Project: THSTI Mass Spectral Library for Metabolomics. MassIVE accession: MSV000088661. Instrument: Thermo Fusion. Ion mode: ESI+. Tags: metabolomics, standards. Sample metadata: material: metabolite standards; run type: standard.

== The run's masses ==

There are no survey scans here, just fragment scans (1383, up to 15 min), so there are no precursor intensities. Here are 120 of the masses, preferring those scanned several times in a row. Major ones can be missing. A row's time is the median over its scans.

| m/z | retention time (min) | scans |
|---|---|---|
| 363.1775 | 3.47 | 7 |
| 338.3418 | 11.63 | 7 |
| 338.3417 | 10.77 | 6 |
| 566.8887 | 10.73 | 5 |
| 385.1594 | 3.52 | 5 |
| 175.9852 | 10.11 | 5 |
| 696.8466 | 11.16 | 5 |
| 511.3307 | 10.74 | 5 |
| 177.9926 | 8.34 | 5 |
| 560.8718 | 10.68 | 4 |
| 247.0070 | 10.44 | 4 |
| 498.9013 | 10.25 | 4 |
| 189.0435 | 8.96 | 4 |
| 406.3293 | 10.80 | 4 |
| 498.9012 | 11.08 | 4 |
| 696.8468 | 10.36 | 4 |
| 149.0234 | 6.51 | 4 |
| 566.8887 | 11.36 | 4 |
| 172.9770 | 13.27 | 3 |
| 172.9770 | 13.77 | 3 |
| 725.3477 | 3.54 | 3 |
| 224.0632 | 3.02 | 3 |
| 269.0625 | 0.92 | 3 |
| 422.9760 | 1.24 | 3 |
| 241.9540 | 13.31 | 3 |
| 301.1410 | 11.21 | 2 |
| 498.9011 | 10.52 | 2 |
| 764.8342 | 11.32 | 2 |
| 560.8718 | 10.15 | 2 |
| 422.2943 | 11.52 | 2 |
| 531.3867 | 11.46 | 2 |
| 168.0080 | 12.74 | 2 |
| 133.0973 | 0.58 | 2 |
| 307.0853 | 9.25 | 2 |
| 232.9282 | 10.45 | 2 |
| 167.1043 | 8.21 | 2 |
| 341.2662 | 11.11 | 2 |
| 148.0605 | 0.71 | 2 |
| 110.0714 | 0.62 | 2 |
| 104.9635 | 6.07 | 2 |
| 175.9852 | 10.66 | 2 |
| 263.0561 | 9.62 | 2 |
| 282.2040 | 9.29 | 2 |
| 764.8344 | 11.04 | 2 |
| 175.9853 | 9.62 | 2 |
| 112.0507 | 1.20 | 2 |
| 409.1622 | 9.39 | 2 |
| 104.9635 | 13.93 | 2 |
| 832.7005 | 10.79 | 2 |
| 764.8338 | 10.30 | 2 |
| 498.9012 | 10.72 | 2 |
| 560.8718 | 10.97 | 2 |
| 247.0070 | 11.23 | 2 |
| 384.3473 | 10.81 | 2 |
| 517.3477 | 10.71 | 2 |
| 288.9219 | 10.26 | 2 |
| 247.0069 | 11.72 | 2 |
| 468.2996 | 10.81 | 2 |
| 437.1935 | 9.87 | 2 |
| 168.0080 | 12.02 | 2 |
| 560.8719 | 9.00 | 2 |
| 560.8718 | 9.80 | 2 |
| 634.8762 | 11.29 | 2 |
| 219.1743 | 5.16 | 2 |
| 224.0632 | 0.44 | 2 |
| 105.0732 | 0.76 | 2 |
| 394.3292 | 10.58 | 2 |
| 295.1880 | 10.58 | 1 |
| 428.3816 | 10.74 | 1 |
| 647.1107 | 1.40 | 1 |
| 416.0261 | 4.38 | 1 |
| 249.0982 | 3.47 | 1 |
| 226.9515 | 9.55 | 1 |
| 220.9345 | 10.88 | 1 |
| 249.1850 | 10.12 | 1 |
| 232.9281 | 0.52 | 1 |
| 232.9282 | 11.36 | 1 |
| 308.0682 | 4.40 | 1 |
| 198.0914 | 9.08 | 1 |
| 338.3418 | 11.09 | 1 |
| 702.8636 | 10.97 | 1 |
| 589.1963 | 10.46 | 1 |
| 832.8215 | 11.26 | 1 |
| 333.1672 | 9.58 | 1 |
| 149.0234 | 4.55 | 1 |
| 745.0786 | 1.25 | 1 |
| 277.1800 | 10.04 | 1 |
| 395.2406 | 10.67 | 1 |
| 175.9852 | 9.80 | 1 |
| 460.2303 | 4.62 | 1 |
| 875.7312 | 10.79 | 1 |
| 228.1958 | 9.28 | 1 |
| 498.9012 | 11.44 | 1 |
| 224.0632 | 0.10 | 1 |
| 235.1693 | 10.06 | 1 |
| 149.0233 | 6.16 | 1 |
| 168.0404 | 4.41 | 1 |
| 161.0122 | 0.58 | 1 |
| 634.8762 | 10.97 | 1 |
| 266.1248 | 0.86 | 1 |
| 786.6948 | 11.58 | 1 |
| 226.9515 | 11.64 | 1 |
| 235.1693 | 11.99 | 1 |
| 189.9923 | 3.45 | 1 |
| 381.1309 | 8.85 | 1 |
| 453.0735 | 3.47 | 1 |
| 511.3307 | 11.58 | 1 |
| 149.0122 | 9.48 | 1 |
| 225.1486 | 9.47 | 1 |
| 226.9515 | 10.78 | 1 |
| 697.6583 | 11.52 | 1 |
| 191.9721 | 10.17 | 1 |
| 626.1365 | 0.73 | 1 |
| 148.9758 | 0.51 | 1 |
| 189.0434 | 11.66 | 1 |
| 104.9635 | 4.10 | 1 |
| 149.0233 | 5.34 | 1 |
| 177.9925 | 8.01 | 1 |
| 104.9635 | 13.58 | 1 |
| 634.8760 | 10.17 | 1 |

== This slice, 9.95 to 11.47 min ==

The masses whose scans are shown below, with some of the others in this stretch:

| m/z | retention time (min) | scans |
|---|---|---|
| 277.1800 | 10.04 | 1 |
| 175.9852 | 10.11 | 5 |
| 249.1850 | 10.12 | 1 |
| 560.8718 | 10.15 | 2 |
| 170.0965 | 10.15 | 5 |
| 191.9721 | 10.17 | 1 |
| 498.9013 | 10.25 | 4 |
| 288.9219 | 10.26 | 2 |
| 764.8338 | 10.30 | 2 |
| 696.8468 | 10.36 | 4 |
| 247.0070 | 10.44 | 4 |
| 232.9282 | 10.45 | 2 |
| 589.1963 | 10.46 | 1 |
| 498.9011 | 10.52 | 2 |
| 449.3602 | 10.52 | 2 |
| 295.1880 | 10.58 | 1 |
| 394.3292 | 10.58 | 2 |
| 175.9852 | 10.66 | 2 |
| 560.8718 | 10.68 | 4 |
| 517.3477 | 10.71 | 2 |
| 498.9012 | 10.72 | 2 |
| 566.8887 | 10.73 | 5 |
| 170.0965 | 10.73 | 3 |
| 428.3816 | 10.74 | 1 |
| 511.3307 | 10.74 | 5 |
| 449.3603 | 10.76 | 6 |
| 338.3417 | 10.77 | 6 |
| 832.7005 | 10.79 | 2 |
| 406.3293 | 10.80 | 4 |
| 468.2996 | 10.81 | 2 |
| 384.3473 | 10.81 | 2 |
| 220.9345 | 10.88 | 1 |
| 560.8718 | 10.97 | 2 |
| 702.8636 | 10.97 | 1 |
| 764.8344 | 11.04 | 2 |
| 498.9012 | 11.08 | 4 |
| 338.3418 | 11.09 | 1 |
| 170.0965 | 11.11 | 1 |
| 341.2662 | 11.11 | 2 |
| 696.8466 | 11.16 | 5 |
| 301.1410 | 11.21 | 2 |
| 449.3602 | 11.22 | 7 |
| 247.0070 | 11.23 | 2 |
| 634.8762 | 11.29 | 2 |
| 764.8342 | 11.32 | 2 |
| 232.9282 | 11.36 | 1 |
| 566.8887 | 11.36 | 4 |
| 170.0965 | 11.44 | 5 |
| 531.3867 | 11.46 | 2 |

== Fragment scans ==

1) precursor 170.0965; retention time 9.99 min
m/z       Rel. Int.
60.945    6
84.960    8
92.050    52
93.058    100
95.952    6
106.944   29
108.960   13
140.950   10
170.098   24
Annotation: Composition C12H12N+; not identified further. Likely class: Benzene and substituted derivatives.
Fragment ions: 170.098 = C12H12N+ (precursor); 93.058 = C6H7N+•; 92.050 = C6H6N+

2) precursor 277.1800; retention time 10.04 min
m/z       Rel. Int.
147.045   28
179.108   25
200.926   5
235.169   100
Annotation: Composition C17H25O3+; not identified further.
Fragment ions: 235.169 = C15H23O2+; 147.045 = C9H7O2+

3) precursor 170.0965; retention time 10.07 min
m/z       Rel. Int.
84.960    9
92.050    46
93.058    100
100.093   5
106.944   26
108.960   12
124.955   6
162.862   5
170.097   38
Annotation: Composition C12H12N+; not identified further. Likely class: Benzene and substituted derivatives.
Fragment ions: 170.097 = C12H12N+ (precursor); 93.058 = C6H7N+•; 92.050 = C6H6N+

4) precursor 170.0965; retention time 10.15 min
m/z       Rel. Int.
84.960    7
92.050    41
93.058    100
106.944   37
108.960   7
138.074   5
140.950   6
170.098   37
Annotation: Composition C12H12N+; not identified further. Likely class: Benzene and substituted derivatives.
Fragment ions: 170.098 = C12H12N+ (precursor); 93.058 = C6H7N+•; 92.050 = C6H6N+

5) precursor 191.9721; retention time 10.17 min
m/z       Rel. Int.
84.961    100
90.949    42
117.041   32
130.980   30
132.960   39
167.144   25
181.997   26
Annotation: Likely inorganic or metal-containing ion.

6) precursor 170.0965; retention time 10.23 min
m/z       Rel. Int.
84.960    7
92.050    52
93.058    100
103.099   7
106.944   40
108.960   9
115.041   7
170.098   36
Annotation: Composition C12H12N+; not identified further. Likely class: Benzene and substituted derivatives.
Fragment ions: 170.098 = C12H12N+ (precursor); 93.058 = C6H7N+•; 92.050 = C6H6N+

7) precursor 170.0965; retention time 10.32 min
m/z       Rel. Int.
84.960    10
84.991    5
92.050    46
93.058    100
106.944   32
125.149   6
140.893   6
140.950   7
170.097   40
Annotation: Composition C12H12N+; not identified further. Likely class: Benzene and substituted derivatives.
Fragment ions: 170.097 = C12H12N+ (precursor); 93.058 = C6H7N+•; 92.050 = C6H6N+

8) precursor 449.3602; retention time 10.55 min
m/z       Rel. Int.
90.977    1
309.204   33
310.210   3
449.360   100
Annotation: Ion C26H50NaO4+, likely [M+Na]+ of C26H50O4; structure open. Likely class: Fatty Acyls.
Fragment ions: 449.360 = C26H50NaO4+ (precursor); 309.204 = C16H30NaO4+
Possible structures for C26H50O4 [M+Na]+ (probability): 24% bis(8-methylnonyl) hexanedioate, CC(C)CCCCCCCOC(=O)CCCCC(=O)OCCCCCCCC(C)C; 13% bis(2-propylheptyl) hexanedioate, CCCCCC(CCC)COC(=O)CCCCC(=O)OCC(CCC)CCCCC; 5% bis(2-ethyloctyl) hexanedioate, CCCCCCC(CC)COC(=O)CCCCC(=O)OCC(CC)CCCCCC; 4% bis(5-methyl-2-propan-2-ylhexyl) hexanedioate, CC(C)CCC(COC(=O)CCCCC(=O)OCC(CCC(C)C)C(C)C)C(C)C; 54% other

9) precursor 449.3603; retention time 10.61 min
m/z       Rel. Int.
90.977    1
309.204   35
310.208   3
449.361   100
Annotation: Ion C26H50NaO4+, likely [M+Na]+ of C26H50O4; structure open. Likely class: Fatty Acyls.
Fragment ions: 449.361 = C26H50NaO4+ (precursor); 309.204 = C16H30NaO4+
Possible structures for C26H50O4 [M+Na]+ (probability): 24% bis(8-methylnonyl) hexanedioate, CC(C)CCCCCCCOC(=O)CCCCC(=O)OCCCCCCCC(C)C; 13% bis(2-propylheptyl) hexanedioate, CCCCCC(CCC)COC(=O)CCCCC(=O)OCC(CCC)CCCCC; 5% bis(2-ethyloctyl) hexanedioate, CCCCCCC(CC)COC(=O)CCCCC(=O)OCC(CC)CCCCCC; 4% bis(5-methyl-2-propan-2-ylhexyl) hexanedioate, CC(C)CCC(COC(=O)CCCCC(=O)OCC(CCC(C)C)C(C)C)C(C)C; 54% other

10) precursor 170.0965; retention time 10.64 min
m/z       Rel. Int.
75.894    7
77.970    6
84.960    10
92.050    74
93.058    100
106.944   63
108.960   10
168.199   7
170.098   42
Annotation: Composition C12H12N+; not identified further. Likely class: Benzene and substituted derivatives.
Fragment ions: 170.098 = C12H12N+ (precursor); 93.058 = C6H7N+•; 92.050 = C6H6N+

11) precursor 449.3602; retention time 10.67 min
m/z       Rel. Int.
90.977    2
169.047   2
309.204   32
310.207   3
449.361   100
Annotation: Ion C26H50NaO4+, likely [M+Na]+ of C26H50O4; structure open. Likely class: Fatty Acyls.
Fragment ions: 449.361 = C26H50NaO4+ (precursor); 309.204 = C16H30NaO4+; 169.047 = C6H10NaO4+
Possible structures for C26H50O4 [M+Na]+ (probability): 24% bis(8-methylnonyl) hexanedioate, CC(C)CCCCCCCOC(=O)CCCCC(=O)OCCCCCCCC(C)C; 13% bis(2-propylheptyl) hexanedioate, CCCCCC(CCC)COC(=O)CCCCC(=O)OCC(CCC)CCCCC; 5% bis(2-ethyloctyl) hexanedioate, CCCCCCC(CC)COC(=O)CCCCC(=O)OCC(CC)CCCCCC; 4% bis(5-methyl-2-propan-2-ylhexyl) hexanedioate, CC(C)CCC(COC(=O)CCCCC(=O)OCC(CCC(C)C)C(C)C)C(C)C; 54% other

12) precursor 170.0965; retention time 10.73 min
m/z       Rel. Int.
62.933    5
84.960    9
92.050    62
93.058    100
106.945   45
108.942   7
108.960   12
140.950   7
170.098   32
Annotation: Composition C12H12N+; not identified further. Likely class: Benzene and substituted derivatives.
Fragment ions: 170.098 = C12H12N+ (precursor); 93.058 = C6H7N+•; 92.050 = C6H6N+

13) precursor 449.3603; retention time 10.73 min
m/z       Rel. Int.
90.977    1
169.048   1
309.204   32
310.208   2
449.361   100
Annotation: Ion C26H50NaO4+, likely [M+Na]+ of C26H50O4; structure open. Likely class: Fatty Acyls.
Fragment ions: 449.361 = C26H50NaO4+ (precursor); 309.204 = C16H30NaO4+; 169.048 = C6H10NaO4+
Possible structures for C26H50O4 [M+Na]+ (probability): 24% bis(8-methylnonyl) hexanedioate, CC(C)CCCCCCCOC(=O)CCCCC(=O)OCCCCCCCC(C)C; 13% bis(2-propylheptyl) hexanedioate, CCCCCC(CCC)COC(=O)CCCCC(=O)OCC(CCC)CCCCC; 5% bis(2-ethyloctyl) hexanedioate, CCCCCCC(CC)COC(=O)CCCCC(=O)OCC(CC)CCCCCC; 4% bis(5-methyl-2-propan-2-ylhexyl) hexanedioate, CC(C)CCC(COC(=O)CCCCC(=O)OCC(CCC(C)C)C(C)C)C(C)C; 54% other

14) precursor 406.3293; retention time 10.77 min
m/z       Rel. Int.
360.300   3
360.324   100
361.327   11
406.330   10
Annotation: Composition C23H45NNaO3+; not identified further.
Fragment ions: 406.330 = C23H45NNaO3+ (precursor); 360.324 = C22H43NNaO+
Possible structures for C23H45NO3 [M+Na]+ (probability): 28% Serinolamide A, CCCCCCCCCCCCCC=CCCC(=O)N(C)C(CO)COC; 3% 11-(dodecanoylamino)undecanoic acid, CCCCCCCCCCCC(=O)NCCCCCCCCCCC(=O)O; 69% other

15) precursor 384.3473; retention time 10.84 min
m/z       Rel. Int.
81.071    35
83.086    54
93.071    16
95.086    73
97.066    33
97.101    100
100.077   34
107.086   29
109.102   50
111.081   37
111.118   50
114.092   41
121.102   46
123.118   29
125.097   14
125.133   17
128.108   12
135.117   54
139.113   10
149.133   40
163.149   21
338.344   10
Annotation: Ion C23H46NO3+, likely [M+H]+ of C23H45NO3; structure open. Likely class: Fatty Acyls.
Fragment ions: 163.149 = C12H19+; 149.133 = C11H17+; 135.117 = C10H15+; 128.108 = C7H14NO+; 125.133 = C9H17+; 125.097 = C8H13O+; 123.118 = C9H15+; 121.102 = C9H13+; 114.092 = C6H12NO+; 111.118 = C8H15+; 111.081 = C7H11O+; 109.102 = C8H13+; 107.086 = C8H11+; 100.077 = C5H10NO+; 97.101 = C7H13+; 97.066 = C6H9O+; 95.086 = C7H11+; 93.071 = C7H9+; 83.086 = C6H11+; 81.071 = C6H9+
Possible structures for C23H45NO3 [M+H]+ (probability): 13% 23-amino-23-oxotricosanoic acid, NC(=O)CCCCCCCCCCCCCCCCCCCCCC(=O)O; 87% other

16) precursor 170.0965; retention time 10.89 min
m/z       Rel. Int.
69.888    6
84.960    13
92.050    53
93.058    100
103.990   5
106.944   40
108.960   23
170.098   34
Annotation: Composition C12H12N+; not identified further. Likely class: Benzene and substituted derivatives.
Fragment ions: 170.098 = C12H12N+ (precursor); 93.058 = C6H7N+•; 92.050 = C6H6N+

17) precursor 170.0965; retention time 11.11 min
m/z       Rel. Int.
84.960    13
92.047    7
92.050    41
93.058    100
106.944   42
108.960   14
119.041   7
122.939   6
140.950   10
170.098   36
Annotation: Composition C12H12N+; not identified further. Likely class: Benzene and substituted derivatives.
Fragment ions: 170.098 = C12H12N+ (precursor); 93.058 = C6H7N+•; 92.050 = C6H6N+

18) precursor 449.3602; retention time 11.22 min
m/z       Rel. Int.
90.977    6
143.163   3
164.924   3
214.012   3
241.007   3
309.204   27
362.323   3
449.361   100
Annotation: Ion C26H50NaO4+, likely [M+Na]+ of C26H50O4; structure open.
Fragment ions: 449.361 = C26H50NaO4+ (precursor); 309.204 = C16H30NaO4+
Possible structures for C26H50O4 [M+Na]+ (probability): 14% bis(8-methylnonyl) hexanedioate, CC(C)CCCCCCCOC(=O)CCCCC(=O)OCCCCCCCC(C)C; 5% didecyl hexanedioate, CCCCCCCCCCOC(=O)CCCCC(=O)OCCCCCCCCCC; 3% bis(2-propylheptyl) hexanedioate, CCCCCC(CCC)COC(=O)CCCCC(=O)OCC(CCC)CCCCC; 78% other

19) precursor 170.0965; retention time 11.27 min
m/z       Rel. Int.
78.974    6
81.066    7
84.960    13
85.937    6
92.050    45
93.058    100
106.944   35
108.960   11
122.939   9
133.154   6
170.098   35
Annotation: Composition C12H12N+; not identified further. Likely class: Benzene and substituted derivatives.
Fragment ions: 170.098 = C12H12N+ (precursor); 93.058 = C6H7N+•; 92.050 = C6H6N+

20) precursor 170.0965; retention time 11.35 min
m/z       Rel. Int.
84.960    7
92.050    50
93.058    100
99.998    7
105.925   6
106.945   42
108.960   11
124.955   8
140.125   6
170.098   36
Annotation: Composition C12H12N+; not identified further. Likely class: Benzene and substituted derivatives.
Fragment ions: 170.098 = C12H12N+ (precursor); 93.058 = C6H7N+•; 92.050 = C6H6N+

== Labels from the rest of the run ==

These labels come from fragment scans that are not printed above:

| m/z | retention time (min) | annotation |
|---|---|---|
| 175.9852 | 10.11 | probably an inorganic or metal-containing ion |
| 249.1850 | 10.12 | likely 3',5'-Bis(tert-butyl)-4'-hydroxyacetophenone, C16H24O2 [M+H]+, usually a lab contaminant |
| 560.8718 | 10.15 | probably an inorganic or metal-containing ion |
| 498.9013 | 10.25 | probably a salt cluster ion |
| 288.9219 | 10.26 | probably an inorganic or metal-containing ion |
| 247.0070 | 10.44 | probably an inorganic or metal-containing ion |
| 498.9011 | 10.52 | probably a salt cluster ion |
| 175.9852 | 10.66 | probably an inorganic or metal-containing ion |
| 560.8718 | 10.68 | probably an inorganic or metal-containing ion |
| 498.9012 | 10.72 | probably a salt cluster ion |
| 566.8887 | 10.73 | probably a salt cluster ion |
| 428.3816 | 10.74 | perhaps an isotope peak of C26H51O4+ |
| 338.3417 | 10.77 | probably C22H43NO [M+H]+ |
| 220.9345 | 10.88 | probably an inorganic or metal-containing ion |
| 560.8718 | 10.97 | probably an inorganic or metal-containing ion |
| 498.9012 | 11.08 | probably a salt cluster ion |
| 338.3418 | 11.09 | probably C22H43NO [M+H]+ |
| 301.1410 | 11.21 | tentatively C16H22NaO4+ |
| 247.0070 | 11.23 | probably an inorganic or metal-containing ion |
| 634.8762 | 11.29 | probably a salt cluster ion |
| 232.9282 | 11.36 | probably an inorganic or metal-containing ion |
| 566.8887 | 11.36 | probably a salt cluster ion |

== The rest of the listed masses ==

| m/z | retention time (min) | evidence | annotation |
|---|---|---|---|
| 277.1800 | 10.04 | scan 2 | C17H25O3+ |
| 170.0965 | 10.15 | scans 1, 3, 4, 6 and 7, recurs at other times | C12H12N+ (perhaps background, or a peak's tail) |
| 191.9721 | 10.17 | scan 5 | probably an inorganic or metal-containing ion |
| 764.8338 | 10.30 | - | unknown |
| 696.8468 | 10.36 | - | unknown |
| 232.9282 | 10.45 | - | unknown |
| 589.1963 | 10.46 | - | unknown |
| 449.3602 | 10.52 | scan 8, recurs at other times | probably C26H50O4 [M+Na]+ (perhaps background, or a peak's tail) |
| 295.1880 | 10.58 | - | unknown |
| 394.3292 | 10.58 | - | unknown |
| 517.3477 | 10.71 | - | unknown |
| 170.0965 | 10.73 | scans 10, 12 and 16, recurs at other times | C12H12N+ (perhaps background, or a peak's tail) |
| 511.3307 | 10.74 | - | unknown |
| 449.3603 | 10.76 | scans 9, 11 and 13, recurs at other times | probably C26H50O4 [M+Na]+ (perhaps background, or a peak's tail) |
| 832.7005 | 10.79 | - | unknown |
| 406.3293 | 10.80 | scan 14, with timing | probably [M+Na]+ of the molecule that gives 384.3473 (C23H45NO3) |
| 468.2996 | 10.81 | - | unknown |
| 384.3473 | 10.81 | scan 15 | probably C23H45NO3 [M+H]+ |
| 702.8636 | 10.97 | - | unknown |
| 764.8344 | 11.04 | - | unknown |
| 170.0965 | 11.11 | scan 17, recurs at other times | C12H12N+ (perhaps background, or a peak's tail) |
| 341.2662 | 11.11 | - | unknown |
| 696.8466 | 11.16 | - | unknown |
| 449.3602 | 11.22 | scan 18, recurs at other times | probably C26H50O4 [M+Na]+ (perhaps background, or a peak's tail) |
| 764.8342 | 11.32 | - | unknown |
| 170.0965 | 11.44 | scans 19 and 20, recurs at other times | C12H12N+ (perhaps background, or a peak's tail) |
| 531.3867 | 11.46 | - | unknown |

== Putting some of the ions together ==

- At 10.81 min, 2 masses probably come from one molecule, C23H45NO3: 384.3473 [M+H]+ and 406.3293 [M+Na]+.